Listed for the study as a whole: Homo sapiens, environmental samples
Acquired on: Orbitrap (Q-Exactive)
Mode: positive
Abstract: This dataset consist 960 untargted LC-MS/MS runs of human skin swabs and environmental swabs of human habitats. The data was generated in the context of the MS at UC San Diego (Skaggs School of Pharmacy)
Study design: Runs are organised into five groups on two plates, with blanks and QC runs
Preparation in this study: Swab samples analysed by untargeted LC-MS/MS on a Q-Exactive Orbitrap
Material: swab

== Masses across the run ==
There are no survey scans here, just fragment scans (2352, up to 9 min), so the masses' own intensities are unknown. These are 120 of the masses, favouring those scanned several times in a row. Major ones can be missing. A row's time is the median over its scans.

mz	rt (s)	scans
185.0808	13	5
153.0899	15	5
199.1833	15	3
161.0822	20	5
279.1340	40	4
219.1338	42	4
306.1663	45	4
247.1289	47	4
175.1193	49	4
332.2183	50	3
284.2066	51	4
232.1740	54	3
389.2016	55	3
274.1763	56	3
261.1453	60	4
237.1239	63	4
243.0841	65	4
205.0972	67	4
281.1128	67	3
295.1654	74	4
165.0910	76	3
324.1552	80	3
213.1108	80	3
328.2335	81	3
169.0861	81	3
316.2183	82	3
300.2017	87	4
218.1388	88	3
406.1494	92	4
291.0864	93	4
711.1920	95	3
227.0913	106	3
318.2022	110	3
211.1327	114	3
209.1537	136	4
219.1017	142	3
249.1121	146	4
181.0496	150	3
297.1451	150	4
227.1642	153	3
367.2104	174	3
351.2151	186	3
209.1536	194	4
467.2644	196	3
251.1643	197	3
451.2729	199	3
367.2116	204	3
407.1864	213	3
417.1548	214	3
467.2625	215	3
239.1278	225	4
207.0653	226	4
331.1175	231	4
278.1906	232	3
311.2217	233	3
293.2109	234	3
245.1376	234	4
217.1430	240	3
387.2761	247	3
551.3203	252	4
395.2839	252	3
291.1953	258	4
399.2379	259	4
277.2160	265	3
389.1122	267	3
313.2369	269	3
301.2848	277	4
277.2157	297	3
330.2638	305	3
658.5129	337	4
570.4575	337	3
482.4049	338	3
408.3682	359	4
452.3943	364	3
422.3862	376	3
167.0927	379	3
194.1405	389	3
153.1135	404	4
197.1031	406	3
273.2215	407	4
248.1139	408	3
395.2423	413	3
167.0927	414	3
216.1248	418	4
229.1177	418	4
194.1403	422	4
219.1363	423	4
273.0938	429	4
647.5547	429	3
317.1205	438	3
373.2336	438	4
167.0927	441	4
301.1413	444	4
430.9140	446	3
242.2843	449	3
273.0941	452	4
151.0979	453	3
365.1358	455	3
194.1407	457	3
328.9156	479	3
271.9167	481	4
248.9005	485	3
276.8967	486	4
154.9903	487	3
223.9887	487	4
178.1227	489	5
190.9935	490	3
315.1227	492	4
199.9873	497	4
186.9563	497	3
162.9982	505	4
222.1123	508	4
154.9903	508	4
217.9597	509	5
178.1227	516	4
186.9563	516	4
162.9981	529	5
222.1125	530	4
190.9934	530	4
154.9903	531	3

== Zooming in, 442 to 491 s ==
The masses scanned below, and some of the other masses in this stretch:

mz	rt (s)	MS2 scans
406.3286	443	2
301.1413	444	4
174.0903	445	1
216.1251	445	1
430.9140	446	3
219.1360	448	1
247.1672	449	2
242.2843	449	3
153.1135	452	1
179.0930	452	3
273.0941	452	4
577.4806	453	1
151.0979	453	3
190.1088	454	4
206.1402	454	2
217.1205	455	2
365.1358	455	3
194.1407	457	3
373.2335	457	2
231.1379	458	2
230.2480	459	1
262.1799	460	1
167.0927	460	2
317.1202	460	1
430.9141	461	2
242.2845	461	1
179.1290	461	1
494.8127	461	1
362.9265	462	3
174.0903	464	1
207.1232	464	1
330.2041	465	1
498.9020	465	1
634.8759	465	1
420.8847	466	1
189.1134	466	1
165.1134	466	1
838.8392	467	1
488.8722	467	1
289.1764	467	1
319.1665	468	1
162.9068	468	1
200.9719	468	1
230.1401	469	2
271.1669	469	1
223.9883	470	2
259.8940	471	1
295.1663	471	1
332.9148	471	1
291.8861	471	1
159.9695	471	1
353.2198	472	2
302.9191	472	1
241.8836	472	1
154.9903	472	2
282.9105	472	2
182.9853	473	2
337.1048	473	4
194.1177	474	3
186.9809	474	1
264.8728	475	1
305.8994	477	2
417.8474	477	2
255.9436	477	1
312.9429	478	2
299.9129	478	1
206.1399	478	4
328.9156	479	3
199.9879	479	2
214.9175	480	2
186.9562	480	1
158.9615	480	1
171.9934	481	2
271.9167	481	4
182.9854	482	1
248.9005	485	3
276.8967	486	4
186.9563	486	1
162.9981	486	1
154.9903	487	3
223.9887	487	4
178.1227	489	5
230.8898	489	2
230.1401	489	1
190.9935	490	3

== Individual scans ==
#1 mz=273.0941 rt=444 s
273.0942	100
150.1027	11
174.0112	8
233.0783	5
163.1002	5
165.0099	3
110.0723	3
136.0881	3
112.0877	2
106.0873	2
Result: Small ions: 150.1027 C8H12N3+. No formula scored well. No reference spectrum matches.

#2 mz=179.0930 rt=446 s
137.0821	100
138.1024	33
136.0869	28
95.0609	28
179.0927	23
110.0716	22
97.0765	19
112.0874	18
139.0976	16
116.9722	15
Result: C8H11N4O+; most likely C8H10N4O as [M+H]+. No structure assigned. Confidence 0.83.
Peak formulas, by exact mass: 95.0609 = C5H7N2+ (loss of C3H4N2O); 97.0765 = C5H9N2+ (loss of C3H2N2O); 110.0716 = C5H8N3+ (loss of C3H3NO); 112.0874 = C5H10N3+ (loss of C3HNO); 136.0869 = C7H10N3+ (loss of HNCO); 137.0821 = C6H9N4+ (loss of C2H2O); 179.0927 = C8H11N4O+ precursor

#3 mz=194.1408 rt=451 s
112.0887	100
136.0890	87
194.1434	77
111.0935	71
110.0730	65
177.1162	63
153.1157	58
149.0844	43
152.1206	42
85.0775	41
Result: No formula scored well. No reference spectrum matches.

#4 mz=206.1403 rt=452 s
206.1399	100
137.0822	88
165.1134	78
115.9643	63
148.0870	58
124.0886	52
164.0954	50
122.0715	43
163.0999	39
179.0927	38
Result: Tentative composition C10H16N5+.

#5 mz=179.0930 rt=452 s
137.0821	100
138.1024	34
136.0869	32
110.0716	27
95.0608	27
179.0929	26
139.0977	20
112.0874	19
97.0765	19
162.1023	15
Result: Tentative composition C8H11N4O+. Confidence 0.88.
Peak formulas, by exact mass: 95.0608 = C5H7N2+ (loss of C3H4N2O); 97.0765 = C5H9N2+ (loss of C3H2N2O); 110.0716 = C5H8N3+ (loss of C3H3NO); 112.0874 = C5H10N3+ (loss of C3HNO); 136.0869 = C7H10N3+ (loss of HNCO); 137.0821 = C6H9N4+ (loss of C2H2O); 179.0929 = C8H11N4O+ precursor

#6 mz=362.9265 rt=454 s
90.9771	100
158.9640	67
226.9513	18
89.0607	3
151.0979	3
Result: Likely salt cluster ion. Confidence 0.94.

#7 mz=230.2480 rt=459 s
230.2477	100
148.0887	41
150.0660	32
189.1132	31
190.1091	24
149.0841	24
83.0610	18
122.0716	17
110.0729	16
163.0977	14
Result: Tentative composition C14H32NO+. A better scan would help confirm this. Much of the strong signal is not assigned to this ion.

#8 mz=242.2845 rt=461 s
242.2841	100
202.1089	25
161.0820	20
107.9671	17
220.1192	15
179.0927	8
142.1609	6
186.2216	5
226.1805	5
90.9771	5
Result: Tentative composition C16H36N+.

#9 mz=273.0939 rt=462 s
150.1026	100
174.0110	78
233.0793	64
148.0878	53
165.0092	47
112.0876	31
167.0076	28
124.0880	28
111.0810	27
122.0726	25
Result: Small ions: 150.1026 C8H12N3+, 111.0810 C7H11O+. No formula scored well. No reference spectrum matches.

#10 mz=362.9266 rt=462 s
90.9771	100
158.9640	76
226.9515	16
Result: Likely salt cluster ion. Confidence 0.94.

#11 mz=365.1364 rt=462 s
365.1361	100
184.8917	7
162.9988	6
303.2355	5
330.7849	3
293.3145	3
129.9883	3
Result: Tentative composition C20H22NaO5+. A better scan would help confirm this.

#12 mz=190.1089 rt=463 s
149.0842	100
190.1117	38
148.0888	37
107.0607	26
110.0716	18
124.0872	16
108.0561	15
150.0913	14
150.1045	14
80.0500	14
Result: The ion is C9H12N5+. A better scan would help confirm this.

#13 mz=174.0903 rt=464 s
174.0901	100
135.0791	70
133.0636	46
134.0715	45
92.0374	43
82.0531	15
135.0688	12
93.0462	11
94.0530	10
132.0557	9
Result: Small ions: 132.0557 C7H6N3+. No formula scored well. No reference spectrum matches.

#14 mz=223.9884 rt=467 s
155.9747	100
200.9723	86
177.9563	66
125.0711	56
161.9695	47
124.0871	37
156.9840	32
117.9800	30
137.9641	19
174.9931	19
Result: Likely inorganic or metal-containing ion. Confidence 0.80.

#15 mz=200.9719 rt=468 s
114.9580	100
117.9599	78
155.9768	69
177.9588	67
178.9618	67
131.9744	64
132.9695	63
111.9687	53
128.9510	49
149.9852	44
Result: Likely inorganic or metal-containing ion. Confidence 0.80.

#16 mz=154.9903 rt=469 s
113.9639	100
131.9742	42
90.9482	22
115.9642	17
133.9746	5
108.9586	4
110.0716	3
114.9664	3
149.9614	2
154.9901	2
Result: Likely inorganic or metal-containing ion. Confidence 0.80.

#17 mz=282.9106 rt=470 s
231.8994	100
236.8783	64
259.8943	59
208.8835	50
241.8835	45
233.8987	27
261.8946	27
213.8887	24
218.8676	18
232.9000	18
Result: Likely inorganic or metal-containing ion. Confidence 0.80.

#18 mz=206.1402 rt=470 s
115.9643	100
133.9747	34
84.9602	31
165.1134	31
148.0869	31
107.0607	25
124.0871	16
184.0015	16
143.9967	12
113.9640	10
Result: The ion is C10H16N5+. A better scan would help confirm this. Much of the strong signal is not assigned to this ion.

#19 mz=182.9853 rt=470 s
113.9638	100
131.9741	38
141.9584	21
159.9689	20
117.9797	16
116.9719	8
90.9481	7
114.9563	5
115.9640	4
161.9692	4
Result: Likely inorganic or metal-containing ion. Confidence 0.80.

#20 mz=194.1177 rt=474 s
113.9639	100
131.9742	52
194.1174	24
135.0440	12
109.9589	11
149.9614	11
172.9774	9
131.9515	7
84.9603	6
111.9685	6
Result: Tentative composition C11H16NO2+. Much of the strong signal is not assigned to this ion.

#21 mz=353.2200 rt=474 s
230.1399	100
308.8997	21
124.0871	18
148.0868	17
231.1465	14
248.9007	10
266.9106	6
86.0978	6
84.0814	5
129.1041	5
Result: Probably not a sample metabolite as such: magnesium adduct ion, MgC13H35N3O4S+. Confidence 0.71.

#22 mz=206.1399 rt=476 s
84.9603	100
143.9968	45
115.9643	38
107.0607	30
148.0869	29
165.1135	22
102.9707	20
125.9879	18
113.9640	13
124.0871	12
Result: The ion is C10H16N5+. A better scan would help confirm this. Much of the strong signal is not assigned to this ion.

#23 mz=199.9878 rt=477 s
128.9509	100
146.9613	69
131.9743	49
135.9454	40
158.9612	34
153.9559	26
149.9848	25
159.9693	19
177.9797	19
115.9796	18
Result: Likely inorganic or metal-containing ion. Confidence 0.80.

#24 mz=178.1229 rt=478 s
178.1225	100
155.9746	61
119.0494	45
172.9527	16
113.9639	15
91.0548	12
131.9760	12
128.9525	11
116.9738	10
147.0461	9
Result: Tentative composition C11H16NO+.

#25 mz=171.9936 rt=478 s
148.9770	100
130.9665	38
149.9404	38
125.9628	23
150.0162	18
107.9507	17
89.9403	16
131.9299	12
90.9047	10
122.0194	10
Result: Likely inorganic or metal-containing ion. Confidence 0.80.

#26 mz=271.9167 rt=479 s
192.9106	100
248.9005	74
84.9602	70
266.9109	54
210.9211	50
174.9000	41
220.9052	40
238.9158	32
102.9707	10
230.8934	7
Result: Likely inorganic or metal-containing ion. Confidence 0.80.

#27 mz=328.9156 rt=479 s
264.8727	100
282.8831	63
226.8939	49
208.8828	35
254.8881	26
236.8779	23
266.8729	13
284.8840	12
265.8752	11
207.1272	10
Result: Likely inorganic or metal-containing ion. Confidence 0.80.

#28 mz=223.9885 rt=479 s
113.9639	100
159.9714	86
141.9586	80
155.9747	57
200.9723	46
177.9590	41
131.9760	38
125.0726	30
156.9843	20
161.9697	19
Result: Likely inorganic or metal-containing ion. Confidence 0.80.

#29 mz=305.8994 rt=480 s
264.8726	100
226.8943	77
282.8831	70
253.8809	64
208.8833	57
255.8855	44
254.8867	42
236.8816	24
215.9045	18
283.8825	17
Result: Likely inorganic or metal-containing ion. Confidence 0.80.

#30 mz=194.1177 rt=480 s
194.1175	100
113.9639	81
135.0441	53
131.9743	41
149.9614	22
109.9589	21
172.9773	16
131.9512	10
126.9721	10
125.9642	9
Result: Tentative composition C11H16NO2+. Much of the strong signal is not assigned to this ion.

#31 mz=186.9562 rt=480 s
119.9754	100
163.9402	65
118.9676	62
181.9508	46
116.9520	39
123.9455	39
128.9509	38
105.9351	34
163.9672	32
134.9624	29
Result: Likely inorganic or metal-containing ion. Confidence 0.80.

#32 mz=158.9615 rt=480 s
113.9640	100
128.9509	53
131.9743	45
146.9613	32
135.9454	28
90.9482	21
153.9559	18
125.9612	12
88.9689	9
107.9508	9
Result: Likely salt cluster ion. Confidence 0.80.

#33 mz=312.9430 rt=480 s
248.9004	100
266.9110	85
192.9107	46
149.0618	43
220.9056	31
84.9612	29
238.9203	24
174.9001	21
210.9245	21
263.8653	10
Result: Likely inorganic or metal-containing ion. Confidence 0.80.

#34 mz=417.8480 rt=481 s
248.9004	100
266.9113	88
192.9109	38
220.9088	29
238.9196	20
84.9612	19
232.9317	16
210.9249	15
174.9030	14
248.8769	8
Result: Likely inorganic or metal-containing ion. Confidence 0.80.

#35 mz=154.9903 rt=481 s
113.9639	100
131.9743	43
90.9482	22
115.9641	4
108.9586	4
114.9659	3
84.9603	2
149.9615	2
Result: Likely inorganic or metal-containing ion. Confidence 0.80.

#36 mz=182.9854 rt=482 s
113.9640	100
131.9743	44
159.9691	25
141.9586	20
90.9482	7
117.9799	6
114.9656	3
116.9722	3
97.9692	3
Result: Likely inorganic or metal-containing ion. Confidence 0.80.

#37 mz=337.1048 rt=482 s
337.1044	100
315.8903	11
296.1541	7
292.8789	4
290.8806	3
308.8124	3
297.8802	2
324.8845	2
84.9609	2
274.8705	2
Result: The ion is C18H18NaO5+. This ion alone may not settle the call.

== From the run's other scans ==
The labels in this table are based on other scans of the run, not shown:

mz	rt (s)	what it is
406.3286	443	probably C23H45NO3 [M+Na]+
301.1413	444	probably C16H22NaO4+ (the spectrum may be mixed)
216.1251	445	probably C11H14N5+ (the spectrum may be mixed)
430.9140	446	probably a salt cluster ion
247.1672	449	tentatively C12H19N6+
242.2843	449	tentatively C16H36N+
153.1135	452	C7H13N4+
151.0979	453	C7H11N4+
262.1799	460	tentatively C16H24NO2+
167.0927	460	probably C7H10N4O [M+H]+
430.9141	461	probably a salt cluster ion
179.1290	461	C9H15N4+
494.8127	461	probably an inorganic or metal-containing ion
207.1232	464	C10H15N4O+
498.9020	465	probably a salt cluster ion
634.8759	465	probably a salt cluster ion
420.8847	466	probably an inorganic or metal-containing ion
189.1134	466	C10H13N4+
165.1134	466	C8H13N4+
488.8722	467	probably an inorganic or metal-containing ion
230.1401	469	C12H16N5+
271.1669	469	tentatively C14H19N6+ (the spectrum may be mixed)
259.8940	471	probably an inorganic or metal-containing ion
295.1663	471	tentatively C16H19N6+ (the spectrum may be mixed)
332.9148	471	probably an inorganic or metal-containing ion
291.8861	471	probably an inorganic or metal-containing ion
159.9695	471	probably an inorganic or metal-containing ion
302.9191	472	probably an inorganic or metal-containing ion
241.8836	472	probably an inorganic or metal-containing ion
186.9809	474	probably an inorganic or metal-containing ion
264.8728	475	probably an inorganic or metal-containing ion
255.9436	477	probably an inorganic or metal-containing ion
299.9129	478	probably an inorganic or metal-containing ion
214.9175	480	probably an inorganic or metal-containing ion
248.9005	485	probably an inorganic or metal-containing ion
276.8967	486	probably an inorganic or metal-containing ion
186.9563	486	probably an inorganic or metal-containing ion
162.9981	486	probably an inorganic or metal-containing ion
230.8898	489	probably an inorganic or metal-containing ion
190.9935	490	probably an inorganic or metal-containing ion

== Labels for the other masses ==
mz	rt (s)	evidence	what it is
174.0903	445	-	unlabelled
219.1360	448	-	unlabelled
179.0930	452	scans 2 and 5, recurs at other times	probably C8H10N4O [M+H]+ (perhaps background, or a peak's tail)
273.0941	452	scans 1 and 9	unlabelled
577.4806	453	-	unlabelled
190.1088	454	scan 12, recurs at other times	probably C9H12N5+ (perhaps background, or a peak's tail)
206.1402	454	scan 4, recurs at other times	tentatively C10H16N5+ (perhaps background, or a peak's tail)
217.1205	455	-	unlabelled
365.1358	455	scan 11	tentatively C20H22NaO5+
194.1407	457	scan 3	unlabelled
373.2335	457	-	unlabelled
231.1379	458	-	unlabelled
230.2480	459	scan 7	tentatively C14H32NO+ (the spectrum may be mixed)
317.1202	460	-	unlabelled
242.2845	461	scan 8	tentatively C16H36N+
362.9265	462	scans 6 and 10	probably a salt cluster ion
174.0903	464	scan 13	unlabelled
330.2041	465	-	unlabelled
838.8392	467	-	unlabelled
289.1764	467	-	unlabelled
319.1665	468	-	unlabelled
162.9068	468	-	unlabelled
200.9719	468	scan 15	probably an inorganic or metal-containing ion
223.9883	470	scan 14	probably an inorganic or metal-containing ion
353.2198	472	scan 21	probably a magnesium adduct ion
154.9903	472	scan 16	probably an inorganic or metal-containing ion
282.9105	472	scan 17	probably an inorganic or metal-containing ion
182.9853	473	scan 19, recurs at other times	probably an inorganic or metal-containing ion (perhaps background, or a peak's tail)
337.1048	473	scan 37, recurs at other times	probably C18H18NaO5+ (perhaps background, or a peak's tail)
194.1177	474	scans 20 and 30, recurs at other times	tentatively C11H16NO2+ (the spectrum may be mixed) (perhaps background, or a peak's tail)
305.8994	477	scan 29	probably an inorganic or metal-containing ion
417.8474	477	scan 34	probably an inorganic or metal-containing ion
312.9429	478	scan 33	probably an inorganic or metal-containing ion
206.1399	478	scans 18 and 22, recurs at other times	probably C10H16N5+ (the spectrum may be mixed) (perhaps background, or a peak's tail)
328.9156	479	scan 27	probably an inorganic or metal-containing ion
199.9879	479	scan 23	probably an inorganic or metal-containing ion
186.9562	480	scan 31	probably an inorganic or metal-containing ion
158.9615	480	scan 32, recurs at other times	probably a salt cluster ion (perhaps background, or a peak's tail)
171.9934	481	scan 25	probably an inorganic or metal-containing ion
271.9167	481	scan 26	probably an inorganic or metal-containing ion
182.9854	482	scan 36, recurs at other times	probably an inorganic or metal-containing ion (perhaps background, or a peak's tail)
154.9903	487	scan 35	probably an inorganic or metal-containing ion
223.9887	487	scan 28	probably an inorganic or metal-containing ion
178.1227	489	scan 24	tentatively C11H16NO+
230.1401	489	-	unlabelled